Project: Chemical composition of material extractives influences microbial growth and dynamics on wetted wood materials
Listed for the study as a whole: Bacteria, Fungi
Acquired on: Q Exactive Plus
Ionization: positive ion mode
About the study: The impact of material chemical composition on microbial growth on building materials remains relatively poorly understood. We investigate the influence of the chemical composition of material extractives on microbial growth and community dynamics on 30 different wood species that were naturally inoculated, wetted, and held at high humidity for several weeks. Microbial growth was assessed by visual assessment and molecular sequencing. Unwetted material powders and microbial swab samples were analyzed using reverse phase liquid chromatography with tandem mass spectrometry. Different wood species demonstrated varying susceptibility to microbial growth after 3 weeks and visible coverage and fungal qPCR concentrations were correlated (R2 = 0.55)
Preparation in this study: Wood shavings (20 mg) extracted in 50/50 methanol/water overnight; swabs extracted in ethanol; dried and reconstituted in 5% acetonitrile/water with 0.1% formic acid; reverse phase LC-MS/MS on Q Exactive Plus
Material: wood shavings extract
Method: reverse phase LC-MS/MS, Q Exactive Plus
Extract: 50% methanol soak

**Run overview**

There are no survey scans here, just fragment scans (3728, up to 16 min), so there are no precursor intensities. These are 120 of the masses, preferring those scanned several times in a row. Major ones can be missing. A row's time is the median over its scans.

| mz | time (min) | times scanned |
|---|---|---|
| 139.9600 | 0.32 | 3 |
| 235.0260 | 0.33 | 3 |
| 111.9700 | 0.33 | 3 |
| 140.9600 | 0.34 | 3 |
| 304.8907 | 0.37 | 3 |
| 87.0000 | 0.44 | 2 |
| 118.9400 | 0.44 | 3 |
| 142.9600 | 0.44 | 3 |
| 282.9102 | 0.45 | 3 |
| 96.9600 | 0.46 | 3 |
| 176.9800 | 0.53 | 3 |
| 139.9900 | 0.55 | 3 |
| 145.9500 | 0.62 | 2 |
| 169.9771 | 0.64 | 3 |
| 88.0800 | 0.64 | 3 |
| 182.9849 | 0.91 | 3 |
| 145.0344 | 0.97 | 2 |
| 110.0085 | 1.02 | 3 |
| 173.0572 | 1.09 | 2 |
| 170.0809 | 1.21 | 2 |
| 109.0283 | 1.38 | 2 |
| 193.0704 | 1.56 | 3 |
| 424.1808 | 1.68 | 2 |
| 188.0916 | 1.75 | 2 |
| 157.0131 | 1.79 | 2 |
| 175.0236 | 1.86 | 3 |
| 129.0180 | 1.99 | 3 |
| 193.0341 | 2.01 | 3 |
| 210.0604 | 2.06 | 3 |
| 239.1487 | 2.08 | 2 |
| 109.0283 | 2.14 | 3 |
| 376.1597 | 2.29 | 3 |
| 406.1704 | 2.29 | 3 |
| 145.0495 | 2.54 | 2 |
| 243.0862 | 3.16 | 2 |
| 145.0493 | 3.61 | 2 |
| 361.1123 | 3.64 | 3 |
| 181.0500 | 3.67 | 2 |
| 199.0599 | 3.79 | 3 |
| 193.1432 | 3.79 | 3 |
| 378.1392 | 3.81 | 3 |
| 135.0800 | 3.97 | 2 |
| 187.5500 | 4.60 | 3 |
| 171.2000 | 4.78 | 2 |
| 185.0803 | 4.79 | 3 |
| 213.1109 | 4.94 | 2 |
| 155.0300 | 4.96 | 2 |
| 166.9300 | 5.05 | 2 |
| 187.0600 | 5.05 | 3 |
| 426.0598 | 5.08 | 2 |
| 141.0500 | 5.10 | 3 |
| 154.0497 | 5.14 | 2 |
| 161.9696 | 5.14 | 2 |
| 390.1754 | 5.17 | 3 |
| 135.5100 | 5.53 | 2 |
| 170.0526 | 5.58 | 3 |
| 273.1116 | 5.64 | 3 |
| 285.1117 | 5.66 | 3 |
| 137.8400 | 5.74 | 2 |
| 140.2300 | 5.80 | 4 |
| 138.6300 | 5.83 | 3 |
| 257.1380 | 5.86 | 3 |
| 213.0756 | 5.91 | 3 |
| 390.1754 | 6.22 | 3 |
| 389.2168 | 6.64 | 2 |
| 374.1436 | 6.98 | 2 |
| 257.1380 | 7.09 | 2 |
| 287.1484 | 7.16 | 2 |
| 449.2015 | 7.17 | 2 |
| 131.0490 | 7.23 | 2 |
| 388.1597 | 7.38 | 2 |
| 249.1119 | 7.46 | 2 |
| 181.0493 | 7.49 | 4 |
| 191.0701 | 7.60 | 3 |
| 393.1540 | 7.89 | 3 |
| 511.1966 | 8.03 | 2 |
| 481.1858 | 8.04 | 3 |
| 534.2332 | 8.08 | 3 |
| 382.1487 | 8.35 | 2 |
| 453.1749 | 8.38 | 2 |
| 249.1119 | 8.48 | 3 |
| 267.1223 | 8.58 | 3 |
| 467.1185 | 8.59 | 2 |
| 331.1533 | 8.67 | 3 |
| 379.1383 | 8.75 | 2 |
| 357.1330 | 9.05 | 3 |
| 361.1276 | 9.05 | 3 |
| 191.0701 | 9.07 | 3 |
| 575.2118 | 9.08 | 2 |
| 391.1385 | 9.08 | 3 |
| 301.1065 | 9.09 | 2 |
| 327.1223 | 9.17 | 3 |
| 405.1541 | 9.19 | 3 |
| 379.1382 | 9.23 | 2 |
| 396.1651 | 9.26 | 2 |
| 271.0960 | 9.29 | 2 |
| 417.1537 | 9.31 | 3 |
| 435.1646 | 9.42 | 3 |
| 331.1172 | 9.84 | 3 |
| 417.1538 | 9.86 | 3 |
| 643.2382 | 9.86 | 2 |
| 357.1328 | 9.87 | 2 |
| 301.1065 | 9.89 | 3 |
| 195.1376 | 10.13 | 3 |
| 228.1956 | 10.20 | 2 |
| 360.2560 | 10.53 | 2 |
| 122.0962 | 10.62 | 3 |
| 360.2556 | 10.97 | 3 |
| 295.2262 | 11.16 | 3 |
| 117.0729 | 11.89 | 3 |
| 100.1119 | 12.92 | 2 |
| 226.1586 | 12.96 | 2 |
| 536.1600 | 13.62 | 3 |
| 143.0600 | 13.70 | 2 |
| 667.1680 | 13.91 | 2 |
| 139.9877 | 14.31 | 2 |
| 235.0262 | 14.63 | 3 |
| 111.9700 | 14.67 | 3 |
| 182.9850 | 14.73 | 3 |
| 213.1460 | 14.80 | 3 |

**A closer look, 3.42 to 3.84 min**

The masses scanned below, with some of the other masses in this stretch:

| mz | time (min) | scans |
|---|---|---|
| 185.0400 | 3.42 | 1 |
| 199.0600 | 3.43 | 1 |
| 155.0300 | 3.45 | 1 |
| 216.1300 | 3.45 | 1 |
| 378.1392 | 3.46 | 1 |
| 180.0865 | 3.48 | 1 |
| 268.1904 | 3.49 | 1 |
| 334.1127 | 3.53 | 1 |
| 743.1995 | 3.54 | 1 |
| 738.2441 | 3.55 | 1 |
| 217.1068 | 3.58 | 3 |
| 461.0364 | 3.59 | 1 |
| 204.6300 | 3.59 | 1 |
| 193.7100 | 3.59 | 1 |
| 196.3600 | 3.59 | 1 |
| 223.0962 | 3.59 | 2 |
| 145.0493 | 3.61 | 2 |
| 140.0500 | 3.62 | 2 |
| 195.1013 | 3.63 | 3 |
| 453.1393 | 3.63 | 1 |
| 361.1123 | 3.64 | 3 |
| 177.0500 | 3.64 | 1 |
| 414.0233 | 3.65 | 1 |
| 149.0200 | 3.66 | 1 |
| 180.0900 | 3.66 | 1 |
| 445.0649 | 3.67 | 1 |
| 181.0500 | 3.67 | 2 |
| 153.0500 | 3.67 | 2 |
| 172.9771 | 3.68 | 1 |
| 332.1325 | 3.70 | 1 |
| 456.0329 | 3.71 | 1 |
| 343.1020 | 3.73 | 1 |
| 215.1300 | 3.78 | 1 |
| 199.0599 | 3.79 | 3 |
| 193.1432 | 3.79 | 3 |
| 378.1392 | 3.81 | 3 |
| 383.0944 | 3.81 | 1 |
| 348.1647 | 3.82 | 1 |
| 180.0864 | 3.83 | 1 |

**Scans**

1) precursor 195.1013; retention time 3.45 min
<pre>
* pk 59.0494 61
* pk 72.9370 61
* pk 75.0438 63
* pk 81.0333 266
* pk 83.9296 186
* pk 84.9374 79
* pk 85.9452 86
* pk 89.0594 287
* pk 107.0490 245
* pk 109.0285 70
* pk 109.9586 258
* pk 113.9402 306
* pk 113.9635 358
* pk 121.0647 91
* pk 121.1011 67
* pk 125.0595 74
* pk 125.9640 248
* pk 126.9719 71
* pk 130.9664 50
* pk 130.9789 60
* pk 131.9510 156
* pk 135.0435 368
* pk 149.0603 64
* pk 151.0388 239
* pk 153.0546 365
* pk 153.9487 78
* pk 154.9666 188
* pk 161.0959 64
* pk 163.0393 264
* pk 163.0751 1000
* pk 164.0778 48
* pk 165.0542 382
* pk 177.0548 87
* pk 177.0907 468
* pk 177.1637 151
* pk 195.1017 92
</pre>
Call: Ion C11H15O3+, likely [M+H]+ of C11H14O3; structure open.
Peaks:
  195.1017 = C11H15O3+ precursor
  177.0907 = C11H13O2+ (loss of H2O)
  165.0542 = C9H9O3+ (loss of C2H6)
  163.0751 = C10H11O2+ (loss of CH4O)
  153.0546 = C8H9O3+ (loss of C3H6)
  151.0388 = C8H7O3+ (loss of C3H8)
  149.0603 = C9H9O2+ (loss of C2H6O)
  135.0435 = C8H7O2+ (loss of C3H8O)
  125.0595 = C7H9O2+ (loss of C4H6O)
  121.1011 = C9H13+ (loss of C2H2O3)
  121.0647 = C8H9O+ (loss of C3H6O2)
  109.0285 = C6H5O2+ (loss of C5H10O)
  107.0490 = C7H7O+ (loss of C4H8O2)
  81.0333 = C5H5O+
  75.0438 = C3H7O2+
  59.0494 = C3H7O+

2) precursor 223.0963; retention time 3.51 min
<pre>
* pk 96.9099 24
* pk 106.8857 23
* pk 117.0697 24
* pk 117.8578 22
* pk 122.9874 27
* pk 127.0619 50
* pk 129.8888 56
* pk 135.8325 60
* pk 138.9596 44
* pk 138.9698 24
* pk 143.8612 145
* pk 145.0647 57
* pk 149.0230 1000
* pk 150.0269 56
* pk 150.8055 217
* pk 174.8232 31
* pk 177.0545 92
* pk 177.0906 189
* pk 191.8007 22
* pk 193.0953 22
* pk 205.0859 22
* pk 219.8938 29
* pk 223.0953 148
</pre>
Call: Likely Diethyl phthalate, CCOC(=O)c1ccccc1C(=O)OCC or a close isomer (C12H14O4, [M+H]+).
Peaks:
  223.0953 = C12H15O4+ precursor
  177.0906 = C11H13O2+ (loss of CH2O2)
  177.0545 = C10H9O3+ (loss of C2H6O)
  149.0230 = C8H5O3+ (loss of C4H10O)
  145.0647 = C10H9O+ (loss of C2H6O3)
Candidates for C12H14O4 [M+H]+, with the chance of each:
  Diethyl phthalate, CCOC(=O)c1ccccc1C(=O)OCC 35%
  3,3-diethoxy-2-benzofuran-1-one, CCOC1(OCC)OC(=O)c2ccccc21 6%
  ethyl 2-hydroxy-3-propanoylbenzoate, CCOC(=O)c1cccc(C(=O)CC)c1O 4%
  not listed 55%

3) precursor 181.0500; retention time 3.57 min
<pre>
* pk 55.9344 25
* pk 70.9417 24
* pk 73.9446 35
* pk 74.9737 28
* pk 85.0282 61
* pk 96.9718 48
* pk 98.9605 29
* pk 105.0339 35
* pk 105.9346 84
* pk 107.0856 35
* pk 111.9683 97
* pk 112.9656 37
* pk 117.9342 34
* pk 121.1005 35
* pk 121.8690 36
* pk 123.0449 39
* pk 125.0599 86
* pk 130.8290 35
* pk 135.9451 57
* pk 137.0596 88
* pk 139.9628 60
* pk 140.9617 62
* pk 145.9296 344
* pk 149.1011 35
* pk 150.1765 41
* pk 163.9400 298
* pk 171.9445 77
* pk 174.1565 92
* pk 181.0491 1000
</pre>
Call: Ion formula C9H9O4+; adduct and structure open. A better scan would help confirm this.

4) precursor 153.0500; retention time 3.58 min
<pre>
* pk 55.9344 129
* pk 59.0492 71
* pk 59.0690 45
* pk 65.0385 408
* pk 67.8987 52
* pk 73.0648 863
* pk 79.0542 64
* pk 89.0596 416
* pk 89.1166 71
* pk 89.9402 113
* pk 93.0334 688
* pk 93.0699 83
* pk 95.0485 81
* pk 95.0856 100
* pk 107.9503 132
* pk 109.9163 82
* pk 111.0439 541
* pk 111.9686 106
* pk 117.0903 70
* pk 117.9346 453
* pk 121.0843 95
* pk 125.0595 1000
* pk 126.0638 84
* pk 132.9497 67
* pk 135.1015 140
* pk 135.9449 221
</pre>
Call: Small ions: 93.0699 C7H9+, 79.0542 C6H7+, 65.0385 C5H5+.

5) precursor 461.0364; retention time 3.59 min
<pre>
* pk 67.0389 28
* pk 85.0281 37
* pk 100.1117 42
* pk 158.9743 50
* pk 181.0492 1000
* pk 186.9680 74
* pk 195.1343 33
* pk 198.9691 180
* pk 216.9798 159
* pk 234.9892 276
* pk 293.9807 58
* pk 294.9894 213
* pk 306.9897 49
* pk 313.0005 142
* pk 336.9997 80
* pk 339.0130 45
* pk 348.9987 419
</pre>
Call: No confident match or formula.

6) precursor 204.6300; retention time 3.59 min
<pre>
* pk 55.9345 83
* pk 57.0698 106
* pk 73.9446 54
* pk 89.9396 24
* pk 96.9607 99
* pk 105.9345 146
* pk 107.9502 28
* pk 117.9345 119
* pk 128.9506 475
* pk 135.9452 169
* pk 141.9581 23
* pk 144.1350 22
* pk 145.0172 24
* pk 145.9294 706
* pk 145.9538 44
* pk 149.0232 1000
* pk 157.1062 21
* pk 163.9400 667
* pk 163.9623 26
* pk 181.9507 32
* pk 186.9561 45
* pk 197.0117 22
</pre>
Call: Likely inorganic or metal-containing ion.

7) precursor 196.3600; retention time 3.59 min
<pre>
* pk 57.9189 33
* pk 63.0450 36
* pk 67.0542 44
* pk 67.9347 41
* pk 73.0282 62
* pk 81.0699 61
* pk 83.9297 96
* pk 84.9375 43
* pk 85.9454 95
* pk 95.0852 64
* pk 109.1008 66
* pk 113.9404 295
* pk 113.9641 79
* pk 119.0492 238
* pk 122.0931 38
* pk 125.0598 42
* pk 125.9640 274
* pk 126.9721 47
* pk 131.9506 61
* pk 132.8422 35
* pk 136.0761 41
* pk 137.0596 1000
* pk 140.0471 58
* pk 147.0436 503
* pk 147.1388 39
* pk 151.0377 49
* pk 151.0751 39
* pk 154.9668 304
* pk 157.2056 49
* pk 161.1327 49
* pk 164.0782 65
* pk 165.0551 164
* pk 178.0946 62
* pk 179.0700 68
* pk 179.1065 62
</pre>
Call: No confident match or formula.

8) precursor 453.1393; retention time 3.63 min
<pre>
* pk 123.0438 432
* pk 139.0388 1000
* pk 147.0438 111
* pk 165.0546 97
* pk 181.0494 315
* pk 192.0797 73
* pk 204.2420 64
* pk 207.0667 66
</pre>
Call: Tentatively Catechin 7-O-glucopyranoside, OCC1OC(Oc2cc(O)c3c(c2)OC(c2ccc(O)c(O)c2)C(O)C3)C(O)C(O)C1O or a related isomer (C21H24O11, [M+H]+). Likely class: Flavonoids.
Peaks:
  181.0494 = C9H9O4+
  165.0546 = C9H9O3+
  147.0438 = C9H7O2+
  139.0388 = C7H7O3+
  123.0438 = C7H7O2+
Candidates for C21H24O11 [M+H]+, with the chance of each:
  Catechin 7-O-glucopyranoside, OCC1OC(Oc2cc(O)c3c(c2)OC(c2ccc(O)c(O)c2)C(O)C3)C(O)C(O)C1O 30%
  Catechin-5-O-glucoside, OCC1OC(Oc2cc(O)cc3c2CC(O)C(c2ccc(O)c(O)c2)O3)C(O)C(O)C1O 17%
  Catechin 4'-O-glucopyranoside, OCC1OC(Oc2ccc(C3Oc4cc(O)cc(O)c4CC3O)cc2O)C(O)C(O)C1O 7%
  Catechin 3'-glucoside, OCC1OC(Oc2cc(C3Oc4cc(O)cc(O)c4CC3O)ccc2O)C(O)C(O)C1O 5%
  not listed 41%

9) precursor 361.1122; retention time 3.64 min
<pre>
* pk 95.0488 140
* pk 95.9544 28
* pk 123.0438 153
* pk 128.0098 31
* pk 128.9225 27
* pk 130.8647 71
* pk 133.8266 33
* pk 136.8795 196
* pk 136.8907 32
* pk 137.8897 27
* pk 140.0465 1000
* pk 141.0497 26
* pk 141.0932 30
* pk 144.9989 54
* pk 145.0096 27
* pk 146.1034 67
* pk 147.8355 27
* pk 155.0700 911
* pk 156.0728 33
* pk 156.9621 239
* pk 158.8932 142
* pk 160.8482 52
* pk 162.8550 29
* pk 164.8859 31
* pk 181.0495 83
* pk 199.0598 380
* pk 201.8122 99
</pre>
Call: Ion C15H21O10+, likely [M+H]+ of C15H20O10; structure open. Likely class: Tannins.
Peaks:
  199.0598 = C9H11O5+
  181.0495 = C9H9O4+
  155.0700 = C8H11O3+
  140.0465 = C7H8O3+•
  123.0438 = C7H7O2+
  95.0488 = C6H7O+
Candidates for C15H20O10 [M+H]+, with the chance of each:
  Benzoic acid + 1O, 2MeO, O-Hex, COc1cc(C(=O)OC2OC(CO)C(O)C(O)C2O)cc(OC)c1O 29%
  Glucosyringic acid, COc1cc(C(=O)O)cc(OC)c1OC1OC(CO)C(O)C(O)C1O 13%
  not listed 58%

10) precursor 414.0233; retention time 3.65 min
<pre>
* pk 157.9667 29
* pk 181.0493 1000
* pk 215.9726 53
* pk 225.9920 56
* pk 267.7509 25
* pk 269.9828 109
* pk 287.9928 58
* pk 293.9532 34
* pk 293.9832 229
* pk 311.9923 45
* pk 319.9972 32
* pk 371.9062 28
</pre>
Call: Tentative formulas, best first: C14H12N3O10S+, score 0.54. Assuming C14H12N3O10S+: peaks explained: 311.9923 C10H6N3O7S+, 287.9928 C8H6N3O7S+, 225.9920 C7H4N3O4S+, 181.0493 C9H9O4+.

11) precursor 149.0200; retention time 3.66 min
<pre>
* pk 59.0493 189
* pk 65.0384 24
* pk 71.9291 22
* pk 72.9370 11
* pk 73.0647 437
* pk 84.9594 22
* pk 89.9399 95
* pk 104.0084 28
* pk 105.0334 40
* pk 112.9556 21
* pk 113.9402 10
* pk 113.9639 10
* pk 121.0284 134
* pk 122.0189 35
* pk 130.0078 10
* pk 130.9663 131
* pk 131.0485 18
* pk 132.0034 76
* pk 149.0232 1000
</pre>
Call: Small ions: 65.0384 C5H5+.

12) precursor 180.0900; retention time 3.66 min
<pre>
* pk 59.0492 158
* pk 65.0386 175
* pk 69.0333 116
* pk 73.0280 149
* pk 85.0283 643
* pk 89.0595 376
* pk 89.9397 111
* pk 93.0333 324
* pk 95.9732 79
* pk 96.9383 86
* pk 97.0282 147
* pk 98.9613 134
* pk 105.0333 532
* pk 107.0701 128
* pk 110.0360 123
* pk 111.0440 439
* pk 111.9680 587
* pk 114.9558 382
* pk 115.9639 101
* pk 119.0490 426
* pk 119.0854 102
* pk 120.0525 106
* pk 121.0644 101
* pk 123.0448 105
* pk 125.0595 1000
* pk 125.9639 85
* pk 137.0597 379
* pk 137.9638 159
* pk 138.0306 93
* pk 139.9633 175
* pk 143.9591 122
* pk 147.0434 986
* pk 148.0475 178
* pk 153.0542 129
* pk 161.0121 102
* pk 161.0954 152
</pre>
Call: Small ions: 119.0854 C9H11+, 111.0440 C6H7O2+, 59.0492 C3H7O+.

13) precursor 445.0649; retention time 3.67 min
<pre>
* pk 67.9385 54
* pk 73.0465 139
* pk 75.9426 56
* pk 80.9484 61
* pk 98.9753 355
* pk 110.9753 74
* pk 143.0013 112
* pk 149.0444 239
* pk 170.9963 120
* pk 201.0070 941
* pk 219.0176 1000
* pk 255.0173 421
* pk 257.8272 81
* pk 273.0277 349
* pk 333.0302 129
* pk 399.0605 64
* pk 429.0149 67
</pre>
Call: Tentative formulas, best first: C14H23O12P2+, score 0.43; C15H17N4O10S+, score 0.26.

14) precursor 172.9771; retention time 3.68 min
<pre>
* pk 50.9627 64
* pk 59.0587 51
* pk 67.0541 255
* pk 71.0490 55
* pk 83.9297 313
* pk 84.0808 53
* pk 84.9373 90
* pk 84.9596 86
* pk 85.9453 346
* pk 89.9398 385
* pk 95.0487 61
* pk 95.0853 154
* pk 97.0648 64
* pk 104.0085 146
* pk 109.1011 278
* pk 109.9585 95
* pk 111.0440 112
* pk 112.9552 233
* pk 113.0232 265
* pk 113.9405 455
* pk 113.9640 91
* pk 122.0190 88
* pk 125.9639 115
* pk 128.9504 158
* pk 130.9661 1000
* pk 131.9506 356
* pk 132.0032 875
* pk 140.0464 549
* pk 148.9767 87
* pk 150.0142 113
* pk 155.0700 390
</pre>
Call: Likely iron adduct ion: FeC4H7NO3+.

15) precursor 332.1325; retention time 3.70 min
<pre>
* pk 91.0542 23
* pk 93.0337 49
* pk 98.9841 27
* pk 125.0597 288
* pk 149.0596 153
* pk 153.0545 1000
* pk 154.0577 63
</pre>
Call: Small ions: 153.0545 C8H9O3+, 125.0597 C7H9O2+.

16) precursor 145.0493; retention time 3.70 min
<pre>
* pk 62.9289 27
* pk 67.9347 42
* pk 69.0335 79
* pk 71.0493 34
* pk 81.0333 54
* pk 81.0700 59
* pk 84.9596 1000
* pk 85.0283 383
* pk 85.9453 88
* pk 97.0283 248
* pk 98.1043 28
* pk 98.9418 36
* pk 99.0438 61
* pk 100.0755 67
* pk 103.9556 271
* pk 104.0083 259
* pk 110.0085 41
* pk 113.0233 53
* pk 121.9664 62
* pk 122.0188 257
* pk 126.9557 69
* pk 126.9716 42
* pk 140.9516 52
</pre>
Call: Tentative composition C6H9O4+. Much of the strong signal is not assigned to this ion.

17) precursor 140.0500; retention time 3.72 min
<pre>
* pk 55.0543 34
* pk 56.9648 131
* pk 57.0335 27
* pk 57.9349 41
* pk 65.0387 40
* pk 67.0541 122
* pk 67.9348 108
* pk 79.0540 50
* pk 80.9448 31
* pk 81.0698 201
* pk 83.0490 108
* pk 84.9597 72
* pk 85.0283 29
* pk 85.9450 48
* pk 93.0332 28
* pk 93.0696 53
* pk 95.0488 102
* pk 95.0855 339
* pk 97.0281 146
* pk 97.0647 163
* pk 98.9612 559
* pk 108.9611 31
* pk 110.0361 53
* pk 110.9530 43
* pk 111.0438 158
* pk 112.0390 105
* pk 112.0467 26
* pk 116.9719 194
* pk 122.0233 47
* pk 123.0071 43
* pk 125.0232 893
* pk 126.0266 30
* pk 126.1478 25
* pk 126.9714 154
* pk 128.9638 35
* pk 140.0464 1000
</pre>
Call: Unknown.

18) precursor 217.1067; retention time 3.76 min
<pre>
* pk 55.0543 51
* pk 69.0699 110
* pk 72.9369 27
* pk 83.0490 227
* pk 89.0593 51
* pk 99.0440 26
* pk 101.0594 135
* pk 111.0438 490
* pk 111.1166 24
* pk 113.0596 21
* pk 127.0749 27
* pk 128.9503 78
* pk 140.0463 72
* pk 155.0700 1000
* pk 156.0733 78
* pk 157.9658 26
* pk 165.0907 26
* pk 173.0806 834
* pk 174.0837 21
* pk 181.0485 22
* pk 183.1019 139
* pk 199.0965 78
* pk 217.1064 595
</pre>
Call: Ion formula C10H17O5+; adduct and structure open.
Peaks:
  217.1064 = C10H17O5+ precursor
  199.0965 = C10H15O4+ (loss of H2O)
  173.0806 = C8H13O4+ (loss of C2H4O)
  155.0700 = C8H11O3+ (loss of C2H6O2)
  111.0438 = C6H7O2+
  101.0594 = C5H9O2+
  89.0593 = C4H9O2+
  83.0490 = C5H7O+
  69.0699 = C5H9+
  55.0543 = C4H7+

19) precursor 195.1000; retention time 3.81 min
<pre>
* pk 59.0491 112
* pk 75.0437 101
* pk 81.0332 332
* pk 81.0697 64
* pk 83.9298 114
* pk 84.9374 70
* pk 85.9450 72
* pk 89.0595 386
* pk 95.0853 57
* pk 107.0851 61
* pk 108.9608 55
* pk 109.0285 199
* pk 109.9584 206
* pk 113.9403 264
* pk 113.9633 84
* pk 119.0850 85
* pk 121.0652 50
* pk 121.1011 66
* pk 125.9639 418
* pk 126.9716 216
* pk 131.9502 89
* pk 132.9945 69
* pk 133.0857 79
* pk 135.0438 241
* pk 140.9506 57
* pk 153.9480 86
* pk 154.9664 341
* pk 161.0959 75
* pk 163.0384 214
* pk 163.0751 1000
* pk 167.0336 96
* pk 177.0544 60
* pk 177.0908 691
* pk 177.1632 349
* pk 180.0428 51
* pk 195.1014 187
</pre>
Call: Small ions: 121.1011 C9H13+, 121.0652 C8H9O+, 119.0850 C9H11+, 109.0285 C6H5O2+, 107.0851 C8H11+, 95.0853 C7H11+, 89.0595 C4H9O2+, 81.0697 C6H9+, 75.0437 C3H7O2+, 59.0491 C3H7O+. Often a marker: 89.0595 (polyethylene glycol unit); isomers are possible.

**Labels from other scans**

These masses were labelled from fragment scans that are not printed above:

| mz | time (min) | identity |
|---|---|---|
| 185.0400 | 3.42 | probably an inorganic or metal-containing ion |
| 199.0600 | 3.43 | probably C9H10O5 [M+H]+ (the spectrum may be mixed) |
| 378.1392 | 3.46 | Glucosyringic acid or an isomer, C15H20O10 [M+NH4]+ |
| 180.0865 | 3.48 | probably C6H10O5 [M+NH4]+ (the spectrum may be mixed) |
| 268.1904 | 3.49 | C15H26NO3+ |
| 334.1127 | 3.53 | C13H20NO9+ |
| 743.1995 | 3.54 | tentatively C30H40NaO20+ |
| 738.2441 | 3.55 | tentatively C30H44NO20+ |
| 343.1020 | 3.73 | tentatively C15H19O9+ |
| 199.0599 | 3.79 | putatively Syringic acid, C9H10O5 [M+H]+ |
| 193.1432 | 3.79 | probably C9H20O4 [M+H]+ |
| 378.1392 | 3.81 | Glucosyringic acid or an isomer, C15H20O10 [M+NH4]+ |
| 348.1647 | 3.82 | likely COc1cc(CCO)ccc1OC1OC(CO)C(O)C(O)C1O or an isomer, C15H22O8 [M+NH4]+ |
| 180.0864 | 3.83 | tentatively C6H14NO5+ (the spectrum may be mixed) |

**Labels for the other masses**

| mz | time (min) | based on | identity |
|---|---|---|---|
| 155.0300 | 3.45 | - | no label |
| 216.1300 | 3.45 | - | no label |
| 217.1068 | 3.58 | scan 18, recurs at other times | C10H17O5+ (perhaps background, or a peak's tail) |
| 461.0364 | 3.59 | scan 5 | no label |
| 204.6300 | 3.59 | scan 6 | probably an inorganic or metal-containing ion |
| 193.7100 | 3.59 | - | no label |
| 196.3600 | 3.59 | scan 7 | no label |
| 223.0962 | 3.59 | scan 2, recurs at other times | likely Diethyl phthalate or an isomer, C12H14O4 [M+H]+, usually a lab contaminant (perhaps background, or a peak's tail) |
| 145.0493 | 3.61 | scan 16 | tentatively C6H9O4+ (the spectrum may be mixed) |
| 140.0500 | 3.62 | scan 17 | no label |
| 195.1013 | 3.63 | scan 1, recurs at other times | probably C11H14O3 [M+H]+ (perhaps background, or a peak's tail) |
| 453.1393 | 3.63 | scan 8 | tentatively Catechin 7-O-glucopyranoside or an isomer, C21H24O11 [M+H]+ |
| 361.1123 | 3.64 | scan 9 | probably C15H20O10 [M+H]+ |
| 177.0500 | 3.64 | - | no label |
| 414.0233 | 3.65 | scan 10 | no label |
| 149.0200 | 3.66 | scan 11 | no label |
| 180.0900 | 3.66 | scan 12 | no label |
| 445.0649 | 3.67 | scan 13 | no label |
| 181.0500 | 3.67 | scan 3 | probably C9H9O4+ |
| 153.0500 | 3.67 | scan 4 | no label |
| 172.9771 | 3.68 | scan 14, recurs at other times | probably an iron adduct ion (perhaps background, or a peak's tail) |
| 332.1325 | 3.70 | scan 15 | no label |
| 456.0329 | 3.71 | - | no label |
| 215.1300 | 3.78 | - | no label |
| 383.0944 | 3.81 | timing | probably [M+Na]+ of the molecule that gives 378.1392 (Glucosyringic acid or an isomer) |

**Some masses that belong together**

- At 3.81 min, 2 masses probably come from one molecule, Glucosyringic acid or an isomer (C15H20O10): 378.1392 [M+NH4]+ and 383.0944 [M+Na]+.